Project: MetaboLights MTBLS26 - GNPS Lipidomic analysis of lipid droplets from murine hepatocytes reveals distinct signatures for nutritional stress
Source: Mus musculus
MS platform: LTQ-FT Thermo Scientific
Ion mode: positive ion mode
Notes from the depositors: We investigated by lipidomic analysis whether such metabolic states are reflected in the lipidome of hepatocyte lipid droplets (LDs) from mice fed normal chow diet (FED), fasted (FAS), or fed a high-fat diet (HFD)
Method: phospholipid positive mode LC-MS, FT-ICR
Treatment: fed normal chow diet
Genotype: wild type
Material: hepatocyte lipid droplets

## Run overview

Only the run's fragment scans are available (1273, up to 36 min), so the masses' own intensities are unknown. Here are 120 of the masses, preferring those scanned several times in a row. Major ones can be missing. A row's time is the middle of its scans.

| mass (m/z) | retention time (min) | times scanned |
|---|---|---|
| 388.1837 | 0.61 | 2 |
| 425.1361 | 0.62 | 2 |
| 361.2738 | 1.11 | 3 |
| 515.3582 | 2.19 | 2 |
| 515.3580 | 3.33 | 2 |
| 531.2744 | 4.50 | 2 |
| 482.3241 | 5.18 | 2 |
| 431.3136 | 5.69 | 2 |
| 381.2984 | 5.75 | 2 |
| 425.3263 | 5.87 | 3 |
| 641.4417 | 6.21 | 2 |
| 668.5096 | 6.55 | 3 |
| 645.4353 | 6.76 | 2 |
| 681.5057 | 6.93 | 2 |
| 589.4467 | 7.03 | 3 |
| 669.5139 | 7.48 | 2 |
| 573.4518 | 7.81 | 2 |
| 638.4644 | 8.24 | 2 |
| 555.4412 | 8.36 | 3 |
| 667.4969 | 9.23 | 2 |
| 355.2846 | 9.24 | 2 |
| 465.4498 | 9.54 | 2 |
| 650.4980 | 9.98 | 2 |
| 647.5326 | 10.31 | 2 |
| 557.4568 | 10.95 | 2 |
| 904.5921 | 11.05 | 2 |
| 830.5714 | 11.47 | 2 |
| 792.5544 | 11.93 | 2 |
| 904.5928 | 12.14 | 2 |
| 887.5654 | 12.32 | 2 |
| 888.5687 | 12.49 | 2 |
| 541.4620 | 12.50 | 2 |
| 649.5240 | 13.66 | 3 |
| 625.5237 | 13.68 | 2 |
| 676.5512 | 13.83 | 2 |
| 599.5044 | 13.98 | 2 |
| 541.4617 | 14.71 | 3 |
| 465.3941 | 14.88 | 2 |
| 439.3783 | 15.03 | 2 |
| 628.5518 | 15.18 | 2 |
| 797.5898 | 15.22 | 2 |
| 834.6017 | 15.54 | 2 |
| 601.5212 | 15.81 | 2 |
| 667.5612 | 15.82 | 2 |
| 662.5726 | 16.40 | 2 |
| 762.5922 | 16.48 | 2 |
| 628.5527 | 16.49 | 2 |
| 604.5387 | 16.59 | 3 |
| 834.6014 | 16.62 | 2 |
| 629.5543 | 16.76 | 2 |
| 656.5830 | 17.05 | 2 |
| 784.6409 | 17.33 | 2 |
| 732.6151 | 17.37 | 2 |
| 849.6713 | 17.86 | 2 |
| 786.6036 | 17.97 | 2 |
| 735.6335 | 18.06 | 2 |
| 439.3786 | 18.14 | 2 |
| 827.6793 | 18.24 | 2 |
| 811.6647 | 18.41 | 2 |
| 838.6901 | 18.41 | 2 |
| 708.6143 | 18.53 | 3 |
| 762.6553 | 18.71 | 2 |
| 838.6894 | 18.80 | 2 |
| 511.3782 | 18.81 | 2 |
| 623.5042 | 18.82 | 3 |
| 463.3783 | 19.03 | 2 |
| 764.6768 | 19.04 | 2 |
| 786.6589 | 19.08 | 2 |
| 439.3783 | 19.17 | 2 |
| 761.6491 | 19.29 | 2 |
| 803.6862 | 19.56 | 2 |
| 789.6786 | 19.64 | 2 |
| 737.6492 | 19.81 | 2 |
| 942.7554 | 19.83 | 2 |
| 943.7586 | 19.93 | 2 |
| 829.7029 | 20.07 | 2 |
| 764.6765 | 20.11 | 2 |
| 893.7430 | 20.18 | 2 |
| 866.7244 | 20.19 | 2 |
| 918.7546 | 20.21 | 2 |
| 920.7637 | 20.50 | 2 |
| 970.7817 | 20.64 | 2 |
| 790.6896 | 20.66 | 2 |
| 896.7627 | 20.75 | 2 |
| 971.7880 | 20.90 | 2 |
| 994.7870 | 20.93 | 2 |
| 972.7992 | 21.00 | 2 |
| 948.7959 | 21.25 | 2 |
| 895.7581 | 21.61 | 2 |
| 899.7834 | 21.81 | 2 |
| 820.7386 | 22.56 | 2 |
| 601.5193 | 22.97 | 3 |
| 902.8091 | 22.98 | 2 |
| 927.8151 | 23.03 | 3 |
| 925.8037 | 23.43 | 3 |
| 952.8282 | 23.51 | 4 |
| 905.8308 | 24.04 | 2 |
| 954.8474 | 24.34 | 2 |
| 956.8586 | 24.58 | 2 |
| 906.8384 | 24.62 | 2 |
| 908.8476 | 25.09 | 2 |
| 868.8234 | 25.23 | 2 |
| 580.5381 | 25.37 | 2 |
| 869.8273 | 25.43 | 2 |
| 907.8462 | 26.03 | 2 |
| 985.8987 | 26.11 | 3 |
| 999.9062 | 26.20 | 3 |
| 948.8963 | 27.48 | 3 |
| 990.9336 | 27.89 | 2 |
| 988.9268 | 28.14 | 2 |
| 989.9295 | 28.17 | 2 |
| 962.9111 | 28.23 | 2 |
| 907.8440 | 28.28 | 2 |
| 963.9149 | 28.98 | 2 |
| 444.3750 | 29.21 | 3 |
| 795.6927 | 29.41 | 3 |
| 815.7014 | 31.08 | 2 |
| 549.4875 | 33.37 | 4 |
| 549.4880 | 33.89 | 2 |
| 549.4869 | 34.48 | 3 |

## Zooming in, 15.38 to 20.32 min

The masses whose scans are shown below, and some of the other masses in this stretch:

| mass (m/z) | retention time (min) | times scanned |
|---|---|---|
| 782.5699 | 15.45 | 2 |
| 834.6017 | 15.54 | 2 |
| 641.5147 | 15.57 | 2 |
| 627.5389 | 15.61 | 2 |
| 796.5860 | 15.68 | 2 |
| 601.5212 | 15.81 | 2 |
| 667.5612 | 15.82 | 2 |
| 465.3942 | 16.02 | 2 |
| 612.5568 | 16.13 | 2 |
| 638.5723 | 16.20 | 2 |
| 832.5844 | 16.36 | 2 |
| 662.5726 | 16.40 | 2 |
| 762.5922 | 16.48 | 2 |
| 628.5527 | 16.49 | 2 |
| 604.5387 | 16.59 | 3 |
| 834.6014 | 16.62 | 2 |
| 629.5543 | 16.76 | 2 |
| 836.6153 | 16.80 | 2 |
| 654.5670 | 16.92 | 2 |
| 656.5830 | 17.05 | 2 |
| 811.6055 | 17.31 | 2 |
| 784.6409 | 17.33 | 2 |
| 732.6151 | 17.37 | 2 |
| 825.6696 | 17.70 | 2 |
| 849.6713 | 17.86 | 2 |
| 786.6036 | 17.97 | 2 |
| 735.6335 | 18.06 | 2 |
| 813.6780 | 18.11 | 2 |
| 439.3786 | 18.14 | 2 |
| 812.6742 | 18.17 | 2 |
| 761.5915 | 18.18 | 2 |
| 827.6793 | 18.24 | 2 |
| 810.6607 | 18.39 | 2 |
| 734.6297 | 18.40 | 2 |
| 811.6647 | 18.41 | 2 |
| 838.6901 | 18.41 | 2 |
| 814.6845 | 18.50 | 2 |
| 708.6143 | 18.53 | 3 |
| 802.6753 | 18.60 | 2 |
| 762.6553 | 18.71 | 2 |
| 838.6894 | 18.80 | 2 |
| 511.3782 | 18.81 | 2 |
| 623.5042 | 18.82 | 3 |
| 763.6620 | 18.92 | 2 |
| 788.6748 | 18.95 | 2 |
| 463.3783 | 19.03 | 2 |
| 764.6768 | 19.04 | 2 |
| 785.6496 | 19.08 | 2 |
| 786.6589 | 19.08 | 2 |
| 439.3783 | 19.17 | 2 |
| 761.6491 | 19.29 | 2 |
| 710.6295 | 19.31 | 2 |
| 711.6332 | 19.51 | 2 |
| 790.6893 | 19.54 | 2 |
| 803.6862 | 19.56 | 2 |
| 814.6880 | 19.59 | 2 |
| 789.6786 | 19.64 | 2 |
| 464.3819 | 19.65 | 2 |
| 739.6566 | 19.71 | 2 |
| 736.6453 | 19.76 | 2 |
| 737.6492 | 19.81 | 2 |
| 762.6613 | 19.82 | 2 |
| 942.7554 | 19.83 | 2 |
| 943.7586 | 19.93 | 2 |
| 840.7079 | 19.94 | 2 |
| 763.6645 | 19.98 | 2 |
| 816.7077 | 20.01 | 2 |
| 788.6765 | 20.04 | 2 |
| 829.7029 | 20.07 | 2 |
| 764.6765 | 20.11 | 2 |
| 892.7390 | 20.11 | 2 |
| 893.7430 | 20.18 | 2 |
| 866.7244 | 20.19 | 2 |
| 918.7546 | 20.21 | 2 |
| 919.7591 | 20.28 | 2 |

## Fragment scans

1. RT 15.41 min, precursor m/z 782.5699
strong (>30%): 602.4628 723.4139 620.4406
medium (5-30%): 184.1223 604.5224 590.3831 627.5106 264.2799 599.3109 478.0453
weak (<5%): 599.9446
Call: Ion formula probably C44H81NO8P+.

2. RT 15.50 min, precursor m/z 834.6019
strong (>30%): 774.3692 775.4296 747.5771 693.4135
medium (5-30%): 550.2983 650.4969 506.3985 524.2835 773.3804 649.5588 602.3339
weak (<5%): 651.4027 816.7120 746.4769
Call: Ion formula probably C48H85NO8P+. Much of the strong signal is not assigned to this ion.

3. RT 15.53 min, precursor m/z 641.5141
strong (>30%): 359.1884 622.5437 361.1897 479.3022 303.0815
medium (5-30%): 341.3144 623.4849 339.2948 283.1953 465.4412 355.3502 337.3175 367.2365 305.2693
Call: Ion formula probably C41H69O5+. Another ion of the same compound would help confirm this. Much of the strong signal is not assigned to this ion.

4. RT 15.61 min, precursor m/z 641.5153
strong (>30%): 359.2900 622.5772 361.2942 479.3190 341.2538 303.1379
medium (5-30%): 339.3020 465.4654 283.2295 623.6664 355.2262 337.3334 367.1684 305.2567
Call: Ion formula probably C41H69O5+. Another ion of the same compound would help confirm this. Much of the strong signal is not assigned to this ion.

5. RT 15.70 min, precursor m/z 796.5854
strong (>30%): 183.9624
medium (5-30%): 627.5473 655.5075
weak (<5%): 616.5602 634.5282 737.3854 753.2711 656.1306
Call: Ion formula probably C45H83NO8P+. A better scan would help confirm this. Confidence 0.67.
Annotated peaks:
- 655.5075 C38H72O6P+
- 627.5473 C38H76O4P+
- 183.9624 C2H3NO7P+

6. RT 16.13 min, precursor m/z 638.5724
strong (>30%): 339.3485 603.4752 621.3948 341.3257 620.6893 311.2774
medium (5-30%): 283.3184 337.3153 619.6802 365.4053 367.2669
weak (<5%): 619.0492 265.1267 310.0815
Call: Ion formula probably C39H76NO5+. A better scan would help confirm this. Much of the strong signal is not assigned to this ion.

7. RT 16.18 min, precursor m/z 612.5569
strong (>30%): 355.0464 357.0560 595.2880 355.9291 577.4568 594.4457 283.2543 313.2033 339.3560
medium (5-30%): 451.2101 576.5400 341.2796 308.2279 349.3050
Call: Ion formula probably C37H74NO5+. A better scan would help confirm this. Much of the strong signal is not assigned to this ion.

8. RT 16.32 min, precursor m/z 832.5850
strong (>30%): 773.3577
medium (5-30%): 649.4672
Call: Ion formula probably C46H84NNaO8P+. Another ion of the same compound would help confirm this. Much of the strong signal is not assigned to this ion.

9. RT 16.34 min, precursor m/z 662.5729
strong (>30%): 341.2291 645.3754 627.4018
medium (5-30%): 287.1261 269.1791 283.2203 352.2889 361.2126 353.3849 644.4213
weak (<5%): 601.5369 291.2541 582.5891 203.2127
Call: Ion formula probably C41H76NO5+. A better scan would help confirm this. Much of the strong signal is not assigned to this ion.

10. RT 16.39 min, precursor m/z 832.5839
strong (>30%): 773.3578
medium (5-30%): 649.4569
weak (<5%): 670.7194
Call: Ion formula probably C46H84NNaO8P+. Another ion of the same compound would help confirm this. Much of the strong signal is not assigned to this ion.

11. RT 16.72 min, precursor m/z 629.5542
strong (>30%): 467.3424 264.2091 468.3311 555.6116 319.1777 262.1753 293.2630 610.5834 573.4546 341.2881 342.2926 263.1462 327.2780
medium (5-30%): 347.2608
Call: Ion formula probably C41H73O4+. Much of the strong signal is not assigned to this ion.

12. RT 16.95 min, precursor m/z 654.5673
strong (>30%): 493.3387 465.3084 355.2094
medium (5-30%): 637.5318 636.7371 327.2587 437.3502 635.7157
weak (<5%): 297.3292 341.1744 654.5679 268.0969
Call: Ion formula probably C39H76NO6+. A better scan would help confirm this. Much of the strong signal is not assigned to this ion.

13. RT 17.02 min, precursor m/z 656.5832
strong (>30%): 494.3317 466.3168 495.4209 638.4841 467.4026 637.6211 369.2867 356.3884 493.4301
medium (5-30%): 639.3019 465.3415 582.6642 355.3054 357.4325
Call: Ion formula probably C39H78NO6+. Much of the strong signal is not assigned to this ion.

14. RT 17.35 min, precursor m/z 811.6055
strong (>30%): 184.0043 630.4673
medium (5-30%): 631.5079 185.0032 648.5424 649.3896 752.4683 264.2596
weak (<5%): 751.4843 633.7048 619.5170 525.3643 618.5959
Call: A weak lead: PC 38:4, C46H84NO8P, [M+H]+. The selected precursor is its M+1 isotope peak. Confidence 0.53.

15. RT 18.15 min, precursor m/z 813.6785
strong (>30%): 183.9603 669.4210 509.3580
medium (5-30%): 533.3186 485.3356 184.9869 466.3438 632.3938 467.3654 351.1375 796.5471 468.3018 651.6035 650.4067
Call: Ion formula probably C51H90NO6+. The selected precursor is its M+1 isotope peak.

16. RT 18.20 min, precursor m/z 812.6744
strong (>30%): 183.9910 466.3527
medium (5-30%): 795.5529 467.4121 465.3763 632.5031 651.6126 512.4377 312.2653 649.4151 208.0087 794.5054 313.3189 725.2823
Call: Ion formula probably C51H90NO6+. Much of the strong signal is not assigned to this ion.

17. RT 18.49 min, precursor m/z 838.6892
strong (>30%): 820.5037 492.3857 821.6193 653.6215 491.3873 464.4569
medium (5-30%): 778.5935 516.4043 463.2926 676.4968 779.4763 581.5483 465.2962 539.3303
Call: Ion formula probably C53H92NO6+. Confidence 0.57.
Annotated peaks:
- 653.6215 C45H81O2+
- 581.5483 C37H73O4+
- 516.4043 C32H54NO4+
- 492.3857 C33H50NO2+
- 491.3873 C34H51O2+

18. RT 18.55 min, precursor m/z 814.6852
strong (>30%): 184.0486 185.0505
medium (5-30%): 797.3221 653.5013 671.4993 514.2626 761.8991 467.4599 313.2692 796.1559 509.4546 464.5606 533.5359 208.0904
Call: Ion formula probably C51H90NO6+. The selected precursor is its M+2 isotope peak.

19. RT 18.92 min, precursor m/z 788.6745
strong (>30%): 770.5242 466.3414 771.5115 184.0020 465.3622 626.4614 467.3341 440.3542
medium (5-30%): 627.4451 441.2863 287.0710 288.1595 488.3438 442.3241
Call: Ion formula probably C49H90NO6+. Much of the strong signal is not assigned to this ion.

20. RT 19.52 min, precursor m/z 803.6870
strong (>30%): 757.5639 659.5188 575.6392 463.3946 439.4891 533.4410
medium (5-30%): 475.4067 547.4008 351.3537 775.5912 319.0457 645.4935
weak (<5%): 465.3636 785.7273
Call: Ion formula probably C49H91N2O6+. Another ion of the same compound would help confirm this. Confidence 0.57.
Annotated peaks:
- 659.5188 C41H71O6+
- 547.4008 C33H55O6+
- 475.4067 C26H55N2O5+
- 439.4891 C30H63O+

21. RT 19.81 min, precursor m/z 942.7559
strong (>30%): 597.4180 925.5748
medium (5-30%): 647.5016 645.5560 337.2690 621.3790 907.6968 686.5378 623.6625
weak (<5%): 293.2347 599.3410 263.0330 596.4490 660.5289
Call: Ion formula probably C61H100NO6+.
Annotated peaks:
- 686.5378 C42H72NO6+
- 647.5016 C43H67O4+
- 645.5560 C45H73O2+
- 597.4180 C37H57O6+

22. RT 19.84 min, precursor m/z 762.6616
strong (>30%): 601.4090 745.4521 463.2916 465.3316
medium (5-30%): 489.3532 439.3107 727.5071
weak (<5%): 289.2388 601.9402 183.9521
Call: Ion formula probably C47H88NO6+. A better scan would help confirm this. Much of the strong signal is not assigned to this ion.

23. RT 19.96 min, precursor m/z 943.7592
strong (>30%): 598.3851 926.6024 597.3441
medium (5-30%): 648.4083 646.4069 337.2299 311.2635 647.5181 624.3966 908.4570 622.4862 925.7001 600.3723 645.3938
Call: Ion formula probably C61H100NO6+. The selected precursor is its M+1 isotope peak.

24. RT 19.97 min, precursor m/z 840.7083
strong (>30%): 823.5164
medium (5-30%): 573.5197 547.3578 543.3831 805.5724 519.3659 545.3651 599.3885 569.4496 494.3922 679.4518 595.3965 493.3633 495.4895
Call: Ion formula probably C53H94NO6+. Much of the strong signal is not assigned to this ion.

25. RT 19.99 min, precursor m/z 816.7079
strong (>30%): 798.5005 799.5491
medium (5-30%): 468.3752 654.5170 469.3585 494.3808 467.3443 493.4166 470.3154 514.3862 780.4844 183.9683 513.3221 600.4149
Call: Ion formula probably C51H94NO6+. Much of the strong signal is not assigned to this ion.

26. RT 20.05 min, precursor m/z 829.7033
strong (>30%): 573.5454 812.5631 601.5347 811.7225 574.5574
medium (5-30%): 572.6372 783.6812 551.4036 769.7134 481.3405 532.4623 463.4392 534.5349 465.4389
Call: Ion formula probably C51H93N2O6+. Another ion of the same compound would help confirm this. Confidence 0.53.
Annotated peaks:
- 574.5574 C38H72NO2+
- 573.5454 C35H73O5+
- 551.4036 C31H55N2O6+
- 465.4389 C29H57N2O2+

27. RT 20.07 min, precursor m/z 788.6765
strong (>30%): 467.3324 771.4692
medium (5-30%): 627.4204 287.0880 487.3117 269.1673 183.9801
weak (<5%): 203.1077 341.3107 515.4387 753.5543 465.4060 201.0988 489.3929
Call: Ion formula probably C49H90NO6+. A better scan would help confirm this.

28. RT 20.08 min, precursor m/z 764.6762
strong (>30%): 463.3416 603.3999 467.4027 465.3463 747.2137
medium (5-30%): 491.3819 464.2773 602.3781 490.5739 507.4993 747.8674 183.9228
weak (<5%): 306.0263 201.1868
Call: Ion formula probably C47H90NO6+. Much of the strong signal is not assigned to this ion.

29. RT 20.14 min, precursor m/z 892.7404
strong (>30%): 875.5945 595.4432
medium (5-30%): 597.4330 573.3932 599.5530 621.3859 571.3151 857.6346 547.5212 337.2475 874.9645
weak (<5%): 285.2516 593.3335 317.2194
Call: Ion formula probably C57H98NO6+. Much of the strong signal is not assigned to this ion.

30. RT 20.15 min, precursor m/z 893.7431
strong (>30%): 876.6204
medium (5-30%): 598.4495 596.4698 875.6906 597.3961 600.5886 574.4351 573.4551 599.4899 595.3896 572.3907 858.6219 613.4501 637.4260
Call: Ion formula probably C57H98NO6+. The selected precursor is its M+1 isotope peak.

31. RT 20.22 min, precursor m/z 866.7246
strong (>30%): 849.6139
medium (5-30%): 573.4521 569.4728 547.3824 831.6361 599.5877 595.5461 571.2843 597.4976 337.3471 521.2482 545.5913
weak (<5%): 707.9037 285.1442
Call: Ion formula probably C55H96NO6+. Much of the strong signal is not assigned to this ion.

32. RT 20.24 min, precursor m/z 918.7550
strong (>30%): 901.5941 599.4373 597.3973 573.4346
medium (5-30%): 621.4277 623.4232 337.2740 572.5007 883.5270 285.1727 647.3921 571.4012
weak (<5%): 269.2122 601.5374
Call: Ion formula probably C59H100NO6+. Much of the strong signal is not assigned to this ion.

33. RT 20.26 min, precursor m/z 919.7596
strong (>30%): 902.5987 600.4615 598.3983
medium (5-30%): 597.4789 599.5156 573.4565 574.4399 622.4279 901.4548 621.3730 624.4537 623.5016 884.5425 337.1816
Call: Ion formula probably C59H100NO6+. The selected precursor is its M+1 isotope peak.

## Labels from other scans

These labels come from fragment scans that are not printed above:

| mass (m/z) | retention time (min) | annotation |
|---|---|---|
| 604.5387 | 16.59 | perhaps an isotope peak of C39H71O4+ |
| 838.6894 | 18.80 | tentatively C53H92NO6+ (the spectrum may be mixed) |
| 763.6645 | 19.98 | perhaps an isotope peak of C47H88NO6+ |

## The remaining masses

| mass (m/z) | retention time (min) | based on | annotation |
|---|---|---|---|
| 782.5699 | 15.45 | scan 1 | tentatively C44H81NO8P+ |
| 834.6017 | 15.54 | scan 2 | tentatively C48H85NO8P+ (the spectrum may be mixed) |
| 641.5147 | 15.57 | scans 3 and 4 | tentatively C41H69O5+ (the spectrum may be mixed) |
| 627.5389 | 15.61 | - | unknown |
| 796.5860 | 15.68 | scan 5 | tentatively C45H83NO8P+ |
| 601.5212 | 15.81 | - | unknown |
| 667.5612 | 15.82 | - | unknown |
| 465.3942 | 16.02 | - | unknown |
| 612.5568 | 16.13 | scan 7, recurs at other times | tentatively C37H74NO5+ (the spectrum may be mixed) (perhaps background, or a peak's tail) |
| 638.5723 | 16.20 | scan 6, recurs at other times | tentatively C39H76NO5+ (the spectrum may be mixed) (perhaps background, or a peak's tail) |
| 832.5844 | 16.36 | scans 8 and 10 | tentatively C46H84NNaO8P+ (the spectrum may be mixed) |
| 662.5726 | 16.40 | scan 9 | tentatively C41H76NO5+ (the spectrum may be mixed) |
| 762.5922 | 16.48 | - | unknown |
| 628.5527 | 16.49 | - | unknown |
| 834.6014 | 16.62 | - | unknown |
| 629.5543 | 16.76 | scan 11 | tentatively C41H73O4+ (the spectrum may be mixed) |
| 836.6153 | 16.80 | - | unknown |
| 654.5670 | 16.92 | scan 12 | tentatively C39H76NO6+ (the spectrum may be mixed) |
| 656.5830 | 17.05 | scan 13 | tentatively C39H78NO6+ (the spectrum may be mixed) |
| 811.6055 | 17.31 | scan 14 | perhaps an isotope peak of C46H85NO8P+ |
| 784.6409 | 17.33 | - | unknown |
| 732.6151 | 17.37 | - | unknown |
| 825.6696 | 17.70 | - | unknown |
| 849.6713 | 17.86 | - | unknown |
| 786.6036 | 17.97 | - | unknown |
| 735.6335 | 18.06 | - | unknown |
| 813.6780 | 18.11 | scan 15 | perhaps an isotope peak of C51H90NO6+ |
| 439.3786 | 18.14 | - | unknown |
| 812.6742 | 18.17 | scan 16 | tentatively C51H90NO6+ (the spectrum may be mixed) |
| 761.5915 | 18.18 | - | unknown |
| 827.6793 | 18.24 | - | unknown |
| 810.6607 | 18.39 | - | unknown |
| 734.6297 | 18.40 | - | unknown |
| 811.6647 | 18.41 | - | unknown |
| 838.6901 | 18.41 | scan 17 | tentatively C53H92NO6+ |
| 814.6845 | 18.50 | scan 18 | perhaps an isotope peak of C51H90NO6+ |
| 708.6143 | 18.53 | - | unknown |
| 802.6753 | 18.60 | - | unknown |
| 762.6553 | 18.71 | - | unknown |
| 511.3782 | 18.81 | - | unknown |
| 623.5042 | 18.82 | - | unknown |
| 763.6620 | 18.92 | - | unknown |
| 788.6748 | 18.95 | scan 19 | tentatively C49H90NO6+ (the spectrum may be mixed) |
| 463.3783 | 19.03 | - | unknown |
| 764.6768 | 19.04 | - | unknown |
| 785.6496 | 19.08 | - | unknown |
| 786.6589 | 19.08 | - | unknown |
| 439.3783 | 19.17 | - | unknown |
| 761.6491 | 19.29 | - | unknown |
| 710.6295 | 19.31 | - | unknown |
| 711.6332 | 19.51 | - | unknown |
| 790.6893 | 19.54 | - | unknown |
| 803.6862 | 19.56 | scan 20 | tentatively C49H91N2O6+ |
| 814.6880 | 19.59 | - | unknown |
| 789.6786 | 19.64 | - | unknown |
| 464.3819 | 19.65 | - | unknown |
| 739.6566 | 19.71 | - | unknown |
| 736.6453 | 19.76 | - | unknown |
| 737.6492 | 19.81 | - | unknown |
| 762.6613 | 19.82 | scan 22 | tentatively C47H88NO6+ (the spectrum may be mixed) |
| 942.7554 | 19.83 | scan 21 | tentatively C61H100NO6+ |
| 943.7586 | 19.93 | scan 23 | perhaps an isotope peak of C61H100NO6+ |
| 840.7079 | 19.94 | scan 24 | tentatively C53H94NO6+ (the spectrum may be mixed) |
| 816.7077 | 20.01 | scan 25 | tentatively C51H94NO6+ (the spectrum may be mixed) |
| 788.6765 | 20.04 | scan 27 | tentatively C49H90NO6+ |
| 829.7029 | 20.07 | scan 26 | tentatively C51H93N2O6+ |
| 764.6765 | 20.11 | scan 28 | tentatively C47H90NO6+ (the spectrum may be mixed) |
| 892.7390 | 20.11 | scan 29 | tentatively C57H98NO6+ (the spectrum may be mixed) |
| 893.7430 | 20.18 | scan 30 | perhaps an isotope peak of C57H98NO6+ |
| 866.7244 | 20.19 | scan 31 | tentatively C55H96NO6+ (the spectrum may be mixed) |
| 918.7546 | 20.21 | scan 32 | tentatively C59H100NO6+ (the spectrum may be mixed) |
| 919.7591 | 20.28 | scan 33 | perhaps an isotope peak of C59H100NO6+ |